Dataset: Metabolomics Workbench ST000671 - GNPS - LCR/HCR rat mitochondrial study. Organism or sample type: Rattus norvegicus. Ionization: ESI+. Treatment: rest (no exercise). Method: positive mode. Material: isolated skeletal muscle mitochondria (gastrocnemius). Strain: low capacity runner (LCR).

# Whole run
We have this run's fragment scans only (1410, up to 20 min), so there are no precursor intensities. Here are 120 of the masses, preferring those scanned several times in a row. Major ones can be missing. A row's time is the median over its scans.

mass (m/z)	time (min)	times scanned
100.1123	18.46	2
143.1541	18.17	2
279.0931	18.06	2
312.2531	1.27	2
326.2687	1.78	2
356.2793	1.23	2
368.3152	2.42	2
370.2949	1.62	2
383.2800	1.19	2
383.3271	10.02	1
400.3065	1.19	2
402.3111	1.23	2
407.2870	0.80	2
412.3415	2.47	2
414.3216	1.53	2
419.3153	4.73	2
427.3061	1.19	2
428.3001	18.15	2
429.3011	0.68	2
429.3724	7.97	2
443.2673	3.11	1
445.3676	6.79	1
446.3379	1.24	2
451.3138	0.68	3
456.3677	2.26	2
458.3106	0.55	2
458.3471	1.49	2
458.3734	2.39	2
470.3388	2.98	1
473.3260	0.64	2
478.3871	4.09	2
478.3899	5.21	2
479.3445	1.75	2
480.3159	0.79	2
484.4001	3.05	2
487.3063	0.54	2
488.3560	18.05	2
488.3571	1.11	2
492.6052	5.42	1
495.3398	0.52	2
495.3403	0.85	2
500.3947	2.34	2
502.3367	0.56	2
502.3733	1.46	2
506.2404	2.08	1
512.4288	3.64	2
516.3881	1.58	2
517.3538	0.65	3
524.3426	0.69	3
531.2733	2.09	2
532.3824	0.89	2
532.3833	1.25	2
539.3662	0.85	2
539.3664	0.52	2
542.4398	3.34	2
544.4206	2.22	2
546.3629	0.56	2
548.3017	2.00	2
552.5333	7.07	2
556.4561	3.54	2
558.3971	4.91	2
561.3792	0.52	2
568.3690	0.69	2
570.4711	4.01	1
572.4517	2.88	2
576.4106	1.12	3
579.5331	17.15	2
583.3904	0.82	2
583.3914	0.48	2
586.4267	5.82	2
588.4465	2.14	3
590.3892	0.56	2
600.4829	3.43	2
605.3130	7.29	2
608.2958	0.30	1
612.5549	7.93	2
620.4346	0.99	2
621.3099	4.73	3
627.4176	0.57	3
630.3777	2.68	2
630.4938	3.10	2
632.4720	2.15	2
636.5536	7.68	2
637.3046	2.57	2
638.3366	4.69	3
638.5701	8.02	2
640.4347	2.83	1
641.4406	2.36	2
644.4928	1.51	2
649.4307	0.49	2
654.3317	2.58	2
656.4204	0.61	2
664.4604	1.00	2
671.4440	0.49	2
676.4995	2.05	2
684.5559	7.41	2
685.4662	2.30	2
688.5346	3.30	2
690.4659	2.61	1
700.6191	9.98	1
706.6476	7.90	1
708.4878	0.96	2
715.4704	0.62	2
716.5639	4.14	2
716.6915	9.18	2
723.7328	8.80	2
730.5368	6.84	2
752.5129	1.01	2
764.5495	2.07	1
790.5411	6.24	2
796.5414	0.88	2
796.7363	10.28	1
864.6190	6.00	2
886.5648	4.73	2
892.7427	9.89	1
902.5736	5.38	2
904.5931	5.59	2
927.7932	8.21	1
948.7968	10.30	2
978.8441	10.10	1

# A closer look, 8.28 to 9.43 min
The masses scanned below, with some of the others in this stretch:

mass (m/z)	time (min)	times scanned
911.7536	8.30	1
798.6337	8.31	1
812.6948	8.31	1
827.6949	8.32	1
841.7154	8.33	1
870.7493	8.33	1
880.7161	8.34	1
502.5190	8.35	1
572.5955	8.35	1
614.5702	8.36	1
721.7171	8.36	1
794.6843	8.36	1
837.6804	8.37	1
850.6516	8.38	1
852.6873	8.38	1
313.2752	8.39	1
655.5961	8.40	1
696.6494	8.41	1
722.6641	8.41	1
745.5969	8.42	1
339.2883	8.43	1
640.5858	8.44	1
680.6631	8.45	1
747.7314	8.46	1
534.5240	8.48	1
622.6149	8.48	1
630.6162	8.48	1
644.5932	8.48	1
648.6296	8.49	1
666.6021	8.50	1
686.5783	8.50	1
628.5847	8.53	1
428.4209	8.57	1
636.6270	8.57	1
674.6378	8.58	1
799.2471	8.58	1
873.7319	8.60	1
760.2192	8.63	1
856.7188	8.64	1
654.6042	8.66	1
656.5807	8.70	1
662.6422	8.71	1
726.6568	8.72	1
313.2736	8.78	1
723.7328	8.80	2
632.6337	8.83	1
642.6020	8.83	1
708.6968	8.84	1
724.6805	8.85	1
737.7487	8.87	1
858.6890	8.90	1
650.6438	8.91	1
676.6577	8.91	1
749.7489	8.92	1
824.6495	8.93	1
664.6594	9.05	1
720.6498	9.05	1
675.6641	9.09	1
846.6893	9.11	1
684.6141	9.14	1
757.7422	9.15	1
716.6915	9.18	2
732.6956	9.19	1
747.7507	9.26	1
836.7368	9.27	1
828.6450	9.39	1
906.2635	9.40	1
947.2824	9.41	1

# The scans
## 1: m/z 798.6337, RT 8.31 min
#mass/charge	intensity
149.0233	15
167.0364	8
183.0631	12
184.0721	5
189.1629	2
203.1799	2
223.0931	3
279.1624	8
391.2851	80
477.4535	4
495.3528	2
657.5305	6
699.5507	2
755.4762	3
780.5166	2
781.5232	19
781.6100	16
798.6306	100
A weak lead: PC O-36:0, C44H90NO7P, [M+Na]+. Another ion of the same compound would help confirm this. (p = 0.70).
Peak formulas, by exact mass: 149.0233 = C8H5O3+; 183.0631 = C7H12NaO4+; 391.2851 = C24H39O4+; 781.6100 = C44H87NaO7P+ loss of NH3; 798.6306 = precursor

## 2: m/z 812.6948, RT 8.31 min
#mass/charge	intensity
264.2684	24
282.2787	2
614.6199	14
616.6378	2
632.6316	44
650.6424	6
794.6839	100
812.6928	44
Ion formula C48H94NO8+; adduct and structure open. (p = 1.00). Likely class: Sphingolipids.
Peak formulas, by exact mass: 264.2684 = C18H34N+; 614.6199 = C42H80NO+ loss of C6H14O7; 632.6316 = C42H82NO2+ loss of C6H12O6; 650.6424 = C42H84NO3+ loss of C6H10O5; 794.6839 = C48H92NO7+ loss of H2O; 812.6928 = precursor

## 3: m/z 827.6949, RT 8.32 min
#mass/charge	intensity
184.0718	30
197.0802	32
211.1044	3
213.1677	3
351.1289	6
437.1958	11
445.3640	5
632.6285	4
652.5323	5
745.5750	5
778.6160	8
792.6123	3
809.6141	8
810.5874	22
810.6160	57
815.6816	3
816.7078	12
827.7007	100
SM 43:2;O2, C48H95N2O6P, [M+H]+; sphingomyelin by its class-specific fragments.
Peak formulas, by exact mass: 184.0718 = C5H15NO4P+; 827.7007 = precursor

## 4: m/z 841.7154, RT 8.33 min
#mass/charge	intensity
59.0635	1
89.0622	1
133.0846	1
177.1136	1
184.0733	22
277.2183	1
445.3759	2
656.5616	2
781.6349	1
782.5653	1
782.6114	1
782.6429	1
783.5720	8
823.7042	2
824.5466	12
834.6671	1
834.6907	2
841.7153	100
Likely the lipid SM 44:2;O2 (C49H97N2O6P, [M+H]+). (p = 0.88).
Peak formulas, by exact mass: 184.0733 = C5H15NO4P+; 277.2183 = C18H29O2+; 782.6429 = C46H89NO6P+ loss of C3H9N; 823.7042 = C49H96N2O5P+ loss of H2O; 841.7153 = precursor

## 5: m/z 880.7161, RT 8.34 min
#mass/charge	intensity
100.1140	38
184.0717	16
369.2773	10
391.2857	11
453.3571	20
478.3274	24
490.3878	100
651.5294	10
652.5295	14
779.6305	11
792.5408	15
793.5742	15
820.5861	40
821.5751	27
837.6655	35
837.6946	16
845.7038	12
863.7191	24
Tentative composition C49H100N3NaO6P+. Another ion of the same compound would help confirm this.

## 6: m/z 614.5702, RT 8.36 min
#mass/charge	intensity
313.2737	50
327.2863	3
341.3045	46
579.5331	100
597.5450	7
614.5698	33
Level 3: DG 16:0_18:0 | C37H72O5 | [M+NH4]+. Branching and the place of the chain on the backbone are not determined.
Peak formulas, by exact mass: 313.2737 = C19H37O3+; 341.3045 = C21H41O3+; 579.5331 = C37H71O4+ loss of H2O + NH3; 597.5450 = C37H73O5+ loss of NH3; 614.5698 = precursor

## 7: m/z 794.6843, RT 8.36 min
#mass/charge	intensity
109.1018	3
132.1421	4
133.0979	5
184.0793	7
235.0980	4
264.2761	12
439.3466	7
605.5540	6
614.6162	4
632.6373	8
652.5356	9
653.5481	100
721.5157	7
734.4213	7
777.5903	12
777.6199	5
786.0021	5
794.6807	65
Ion formula C48H92NO7+; adduct and structure open. A better scan would help confirm this.

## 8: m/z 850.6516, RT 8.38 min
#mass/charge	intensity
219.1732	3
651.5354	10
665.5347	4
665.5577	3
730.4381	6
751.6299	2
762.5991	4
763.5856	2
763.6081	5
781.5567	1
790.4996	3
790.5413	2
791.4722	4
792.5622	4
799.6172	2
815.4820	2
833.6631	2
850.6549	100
Likely the lipid HexCer 42:1;O2 (C48H93NO8, [M+K]+). Another ion of the same compound would help confirm this. (p = 0.87).
Peak formulas, by exact mass: 219.1732 = C15H23O+; 651.5354 = C38H76KO5+ loss of C10H17NO3; 665.5347 = C40H73O7+; 665.5577 = C40H75NO6+•; 751.6299 = C45H85NO7+•; 762.5991 = C44H85KNO6+ loss of C4H8O2; 763.5856 = C44H84KO7+ loss of C4H9NO; 850.6549 = precursor

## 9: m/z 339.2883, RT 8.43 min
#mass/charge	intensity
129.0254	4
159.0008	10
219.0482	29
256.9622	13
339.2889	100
Tentative composition C21H39O3+.

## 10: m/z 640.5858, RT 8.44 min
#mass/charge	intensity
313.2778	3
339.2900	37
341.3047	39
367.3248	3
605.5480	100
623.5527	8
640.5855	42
The fragments point to diacylglycerol: DG 18:0_18:1, C39H74O5, [M+NH4]+. Double-bond positions are not determined.
Peak formulas, by exact mass: 339.2900 = C21H39O3+; 341.3047 = C21H41O3+; 605.5480 = C39H73O4+ loss of H2O + NH3; 640.5855 = precursor

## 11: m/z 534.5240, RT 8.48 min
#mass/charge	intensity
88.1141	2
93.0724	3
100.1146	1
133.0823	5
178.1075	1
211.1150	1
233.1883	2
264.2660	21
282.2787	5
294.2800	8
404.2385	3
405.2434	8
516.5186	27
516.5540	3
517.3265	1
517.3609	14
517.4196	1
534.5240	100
Lipid: Cer 18:1;O2/17:0 (C35H69NO3, [M+H-H2O]+).
Peak formulas, by exact mass: 233.1883 = C16H25O+; 282.2787 = C18H36NO+; 294.2800 = C19H36NO+; 534.5240 = precursor

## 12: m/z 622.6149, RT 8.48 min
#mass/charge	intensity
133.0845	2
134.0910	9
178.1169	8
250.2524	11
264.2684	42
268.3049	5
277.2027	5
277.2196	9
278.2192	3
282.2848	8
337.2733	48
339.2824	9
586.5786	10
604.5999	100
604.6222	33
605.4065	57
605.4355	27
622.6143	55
Likely the lipid Cer 40:1;O2 (C40H79NO3, [M+H]+). (p = 0.89).
Peak formulas, by exact mass: 250.2524 = C17H32N+; 264.2684 = C18H34N+; 337.2733 = C21H37O3+; 604.5999 = C40H78NO2+ loss of H2O; 622.6143 = precursor

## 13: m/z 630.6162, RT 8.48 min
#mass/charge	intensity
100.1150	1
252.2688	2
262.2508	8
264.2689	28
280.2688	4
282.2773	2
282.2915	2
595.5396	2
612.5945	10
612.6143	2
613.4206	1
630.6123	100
Ion formula C42H80NO2+; adduct and structure open. (p = 1.00).
Peak formulas, by exact mass: 252.2688 = C17H34N+; 262.2508 = C18H32N+; 264.2689 = C18H34N+; 282.2773 = C18H36NO+; 630.6123 = precursor

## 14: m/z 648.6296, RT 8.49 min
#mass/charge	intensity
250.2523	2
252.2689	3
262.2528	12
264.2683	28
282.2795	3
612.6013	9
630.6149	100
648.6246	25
Ion formula C42H82NO3+; adduct and structure open. (p = 1.00).
Peak formulas, by exact mass: 262.2528 = C18H32N+; 264.2683 = C18H34N+; 630.6149 = C42H80NO2+ loss of H2O; 648.6246 = precursor

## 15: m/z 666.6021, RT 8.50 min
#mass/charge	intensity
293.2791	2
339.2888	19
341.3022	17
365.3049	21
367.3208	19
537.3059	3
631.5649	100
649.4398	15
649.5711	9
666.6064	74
Ion C41H80NO5+, likely [M+NH4]+ of C41H76O5; structure open. (p = 0.98). Likely class: Glycerolipids.
Peak formulas, by exact mass: 339.2888 = C21H39O3+; 341.3022 = C21H41O3+; 365.3049 = C23H41O3+; 367.3208 = C23H43O3+; 631.5649 = C41H75O4+ loss of H2O + NH3; 649.5711 = C41H77O5+ loss of NH3; 666.6064 = precursor

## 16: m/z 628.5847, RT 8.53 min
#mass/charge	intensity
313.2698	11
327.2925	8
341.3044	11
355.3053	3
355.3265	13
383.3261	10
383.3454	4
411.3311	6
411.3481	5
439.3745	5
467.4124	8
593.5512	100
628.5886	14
Mass differences fit H2O + NH3 to 593.5512. Ranked ion formulas (unconfirmed): C38H78NO5+, score 0.57. If right, neutral C38H74O5, [M+NH4]+. Assuming C38H78NO5+: fragment formulas: 593.5512 C38H73O4+, 341.3044 C21H41O3+. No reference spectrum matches.

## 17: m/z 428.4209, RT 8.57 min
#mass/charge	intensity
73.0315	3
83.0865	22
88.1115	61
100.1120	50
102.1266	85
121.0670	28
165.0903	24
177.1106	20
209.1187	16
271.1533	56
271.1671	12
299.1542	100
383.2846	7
Low-mass fragments fit 102.1266 C6H16N+, 100.1120 C6H14N+, 88.1115 C5H14N+, 83.0865 C6H11+. No confident formula. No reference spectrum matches.

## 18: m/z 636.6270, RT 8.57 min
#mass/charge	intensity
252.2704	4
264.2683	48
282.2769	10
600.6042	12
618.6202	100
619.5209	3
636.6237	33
[M+H]+ of Cer 18:1;O2/23:0, C41H81NO3 (rule-based lipid annotation).
Peak formulas, by exact mass: 252.2704 = C17H34N+; 264.2683 = C18H34N+; 282.2769 = C18H36NO+; 600.6042 = C41H78NO+ loss of 2 H2O; 618.6202 = C41H80NO2+ loss of H2O; 636.6237 = precursor

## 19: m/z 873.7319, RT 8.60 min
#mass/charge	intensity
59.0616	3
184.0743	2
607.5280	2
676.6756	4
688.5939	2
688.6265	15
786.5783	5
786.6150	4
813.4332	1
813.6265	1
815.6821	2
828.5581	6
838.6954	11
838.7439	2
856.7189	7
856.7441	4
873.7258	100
Mass differences fit H2O + NH3 to 838.6954. Low-mass fragments fit 59.0616 C2H7N2+. No confident formula. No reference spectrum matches.

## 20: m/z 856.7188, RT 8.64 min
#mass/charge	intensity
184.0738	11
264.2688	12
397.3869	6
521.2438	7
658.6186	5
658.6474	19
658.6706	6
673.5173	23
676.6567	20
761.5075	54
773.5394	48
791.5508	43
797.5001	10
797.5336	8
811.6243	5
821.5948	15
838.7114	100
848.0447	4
Likely the lipid HexCer 44:1;O3 (C50H97NO9, [M+H]+).

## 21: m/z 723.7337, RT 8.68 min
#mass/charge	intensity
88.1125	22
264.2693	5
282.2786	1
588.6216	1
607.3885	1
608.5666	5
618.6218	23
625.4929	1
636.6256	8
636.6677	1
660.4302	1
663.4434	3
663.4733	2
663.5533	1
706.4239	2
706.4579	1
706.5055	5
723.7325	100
Low-mass fragments fit 88.1125 C5H14N+. Ranked ion formulas (unconfirmed): C46H95N2O3+, score 0.16. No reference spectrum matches.

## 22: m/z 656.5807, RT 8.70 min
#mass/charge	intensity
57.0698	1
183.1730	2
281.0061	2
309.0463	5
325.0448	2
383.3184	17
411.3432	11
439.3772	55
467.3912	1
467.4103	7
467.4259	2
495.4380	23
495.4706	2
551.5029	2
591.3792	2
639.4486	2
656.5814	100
[M+NH4]+ of TG 36:0, C39H74O6 (rule-based lipid annotation). Only the total of carbons and double bonds is known.
Peak formulas, by exact mass: 383.3184 = C23H43O4+; 439.3772 = C27H51O4+; 467.4103 = C29H55O4+ loss of C10H23NO2; 495.4380 = C31H59O4+ loss of C8H19NO2; 656.5814 = precursor

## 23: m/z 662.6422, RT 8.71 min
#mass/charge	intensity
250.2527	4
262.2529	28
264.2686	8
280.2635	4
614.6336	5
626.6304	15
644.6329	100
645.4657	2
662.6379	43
Ion C43H84NO3+, likely [M+H]+ of C43H83NO3; structure open. (p = 0.98).
Peak formulas, by exact mass: 250.2527 = C17H32N+; 262.2529 = C18H32N+; 264.2686 = C18H34N+; 280.2635 = C18H34NO+; 644.6329 = C43H82NO2+ loss of H2O; 662.6379 = precursor

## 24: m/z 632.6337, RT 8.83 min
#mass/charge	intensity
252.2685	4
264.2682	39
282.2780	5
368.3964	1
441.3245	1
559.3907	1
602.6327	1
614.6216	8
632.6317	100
Ion formula C42H82NO2+; adduct and structure open. (p = 1.00). Likely class: Sphingolipids.
Peak formulas, by exact mass: 252.2685 = C17H34N+; 264.2682 = C18H34N+; 282.2780 = C18H36NO+; 614.6216 = C42H80NO+ loss of H2O; 632.6317 = precursor

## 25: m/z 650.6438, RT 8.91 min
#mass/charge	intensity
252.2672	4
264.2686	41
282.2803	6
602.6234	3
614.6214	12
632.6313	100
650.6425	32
ceramide; Cer 18:1;O2/24:0; C42H83NO3; [M+H]+. Double-bond positions are not determined.
Peak formulas, by exact mass: 264.2686 = C18H34N+; 282.2803 = C18H36NO+; 614.6214 = C42H80NO+ loss of 2 H2O; 632.6313 = C42H82NO2+ loss of H2O; 650.6425 = precursor

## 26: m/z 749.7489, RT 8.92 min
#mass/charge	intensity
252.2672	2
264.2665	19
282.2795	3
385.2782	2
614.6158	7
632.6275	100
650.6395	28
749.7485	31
Ranked ion formulas (unconfirmed): C53H97O+, score 0.31; C48H97N2O3+, score 0.09. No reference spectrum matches.

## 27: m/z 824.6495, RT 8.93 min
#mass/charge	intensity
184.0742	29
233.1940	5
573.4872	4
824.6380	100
Ion C48H91NO7P+, likely [M+H]+ of C48H90NO7P; structure open. (p = 0.82).
Peak formulas, by exact mass: 573.4872 = C37H65O4+

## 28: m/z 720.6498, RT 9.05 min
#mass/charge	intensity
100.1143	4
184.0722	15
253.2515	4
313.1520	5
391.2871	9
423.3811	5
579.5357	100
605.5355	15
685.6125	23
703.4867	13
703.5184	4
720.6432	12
Mass differences fit H2O + NH3 to 685.6125. Ranked ion formulas (unconfirmed): C45H86NO5+, score 0.53. If right, neutral C45H82O5, [M+NH4]+. Assuming C45H86NO5+: peaks explained: 685.6125 C45H81O4+, 579.5357 C37H71O4+, 423.3811 C27H51O3+. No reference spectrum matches.

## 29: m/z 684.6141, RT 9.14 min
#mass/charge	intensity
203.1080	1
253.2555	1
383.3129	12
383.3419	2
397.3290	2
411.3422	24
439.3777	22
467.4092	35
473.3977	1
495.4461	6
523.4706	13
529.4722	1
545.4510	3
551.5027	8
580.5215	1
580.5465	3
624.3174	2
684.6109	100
Lipid: TG 38:0 (C41H78O6, [M+NH4]+).
Peak formulas, by exact mass: 203.1080 = C13H15O2+; 383.3129 = C23H43O4+; 397.3290 = C24H45O4+; 439.3777 = C27H51O4+; 467.4092 = C29H55O4+; 523.4706 = C33H63O4+ loss of C8H19NO2; 551.5027 = C35H67O4+ loss of C6H15NO2; 580.5465 = C40H70NO+; 684.6109 = precursor

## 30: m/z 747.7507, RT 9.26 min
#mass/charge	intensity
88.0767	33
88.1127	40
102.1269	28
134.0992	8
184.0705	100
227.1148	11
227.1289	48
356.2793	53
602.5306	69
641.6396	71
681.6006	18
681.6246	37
Low-mass fragments fit 102.1269 C6H16N+, 88.1127 C5H14N+, 88.0767 C4H10NO+. No confident formula. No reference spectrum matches.

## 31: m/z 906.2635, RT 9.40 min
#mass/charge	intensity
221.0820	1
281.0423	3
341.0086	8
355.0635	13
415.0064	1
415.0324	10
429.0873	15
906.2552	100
Likely siloxane background ion. A better scan would help confirm this. (p = 0.91)

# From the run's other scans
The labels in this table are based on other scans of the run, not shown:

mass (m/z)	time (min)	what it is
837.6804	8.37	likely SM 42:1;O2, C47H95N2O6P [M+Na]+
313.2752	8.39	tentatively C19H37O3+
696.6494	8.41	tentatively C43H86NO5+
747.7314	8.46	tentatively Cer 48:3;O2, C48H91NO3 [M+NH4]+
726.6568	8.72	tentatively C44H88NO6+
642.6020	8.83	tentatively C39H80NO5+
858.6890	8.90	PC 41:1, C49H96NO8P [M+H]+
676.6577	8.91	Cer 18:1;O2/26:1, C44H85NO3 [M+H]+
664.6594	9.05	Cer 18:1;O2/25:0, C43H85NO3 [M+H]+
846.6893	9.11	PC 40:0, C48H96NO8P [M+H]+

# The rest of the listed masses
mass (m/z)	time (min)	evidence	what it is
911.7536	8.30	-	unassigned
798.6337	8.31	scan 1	tentatively PC O-36:0, C44H90NO7P [M+Na]+
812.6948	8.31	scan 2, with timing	probably [M+H]+ of the molecule that gives 850.6516 (likely HexCer 42:1;O2)
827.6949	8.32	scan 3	SM 43:2;O2, C48H95N2O6P [M+H]+
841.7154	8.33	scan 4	likely SM 44:2;O2, C49H97N2O6P [M+H]+
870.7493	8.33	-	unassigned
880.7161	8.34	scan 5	tentatively C49H100N3NaO6P+
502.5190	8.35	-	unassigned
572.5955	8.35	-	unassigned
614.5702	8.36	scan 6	DG 16:0_18:0, C37H72O5 [M+NH4]+
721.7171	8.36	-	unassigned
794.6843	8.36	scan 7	probably C48H92NO7+
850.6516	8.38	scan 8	likely HexCer 42:1;O2, C48H93NO8 [M+K]+
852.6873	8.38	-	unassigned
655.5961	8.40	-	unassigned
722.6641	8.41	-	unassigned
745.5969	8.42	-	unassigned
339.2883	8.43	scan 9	tentatively C21H39O3+
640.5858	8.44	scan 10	DG 18:0_18:1, C39H74O5 [M+NH4]+
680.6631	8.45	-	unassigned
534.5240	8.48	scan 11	Cer 18:1;O2/17:0, C35H69NO3 [M+H-H2O]+
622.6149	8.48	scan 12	likely Cer 40:1;O2, C40H79NO3 [M+H]+
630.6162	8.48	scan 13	C42H80NO2+
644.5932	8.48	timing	probably [M+Na]+ of the molecule that gives 622.6149 (likely Cer 40:1;O2)
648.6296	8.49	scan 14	C42H82NO3+
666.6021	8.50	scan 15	probably C41H76O5 [M+NH4]+
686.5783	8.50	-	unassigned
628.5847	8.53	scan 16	unassigned
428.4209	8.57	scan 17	unassigned
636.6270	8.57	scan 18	Cer 18:1;O2/23:0, C41H81NO3 [M+H]+
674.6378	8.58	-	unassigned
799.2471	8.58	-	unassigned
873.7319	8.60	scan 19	unassigned
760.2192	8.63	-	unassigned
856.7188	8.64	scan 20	likely HexCer 44:1;O3, C50H97NO9 [M+H]+
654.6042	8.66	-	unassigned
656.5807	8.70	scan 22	TG 36:0, C39H74O6 [M+NH4]+
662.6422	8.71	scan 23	probably C43H83NO3 [M+H]+
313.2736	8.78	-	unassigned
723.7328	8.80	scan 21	unassigned
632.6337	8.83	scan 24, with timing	probably [M+H-H2O]+ of the molecule that gives 650.6438 (Cer 18:1;O2/24:0)
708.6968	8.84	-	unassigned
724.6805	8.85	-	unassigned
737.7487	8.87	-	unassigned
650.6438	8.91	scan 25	Cer 18:1;O2/24:0, C42H83NO3 [M+H]+
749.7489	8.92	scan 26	unassigned
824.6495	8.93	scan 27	probably C48H90NO7P [M+H]+
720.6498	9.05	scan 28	unassigned
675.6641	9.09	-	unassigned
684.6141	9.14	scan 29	TG 38:0, C41H78O6 [M+NH4]+
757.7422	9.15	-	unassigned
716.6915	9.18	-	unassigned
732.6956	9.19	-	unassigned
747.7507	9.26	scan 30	unassigned
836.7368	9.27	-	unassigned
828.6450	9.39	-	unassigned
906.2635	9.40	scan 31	probably a siloxane background ion
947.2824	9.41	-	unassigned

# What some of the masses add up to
- At 8.38 min, 2 masses probably come from one molecule, likely HexCer 42:1;O2 (C48H93NO8): 850.6516 [M+K]+ and 812.6948 [M+H]+.
- At 8.48 min, 2 masses probably come from one molecule, likely Cer 40:1;O2 (C40H79NO3): 622.6149 [M+H]+ and 644.5932 [M+Na]+.
- At 8.91 min, 2 masses probably come from one molecule, Cer 18:1;O2/24:0 (C42H83NO3): 650.6438 [M+H]+ and 632.6337 [M+H-H2O]+.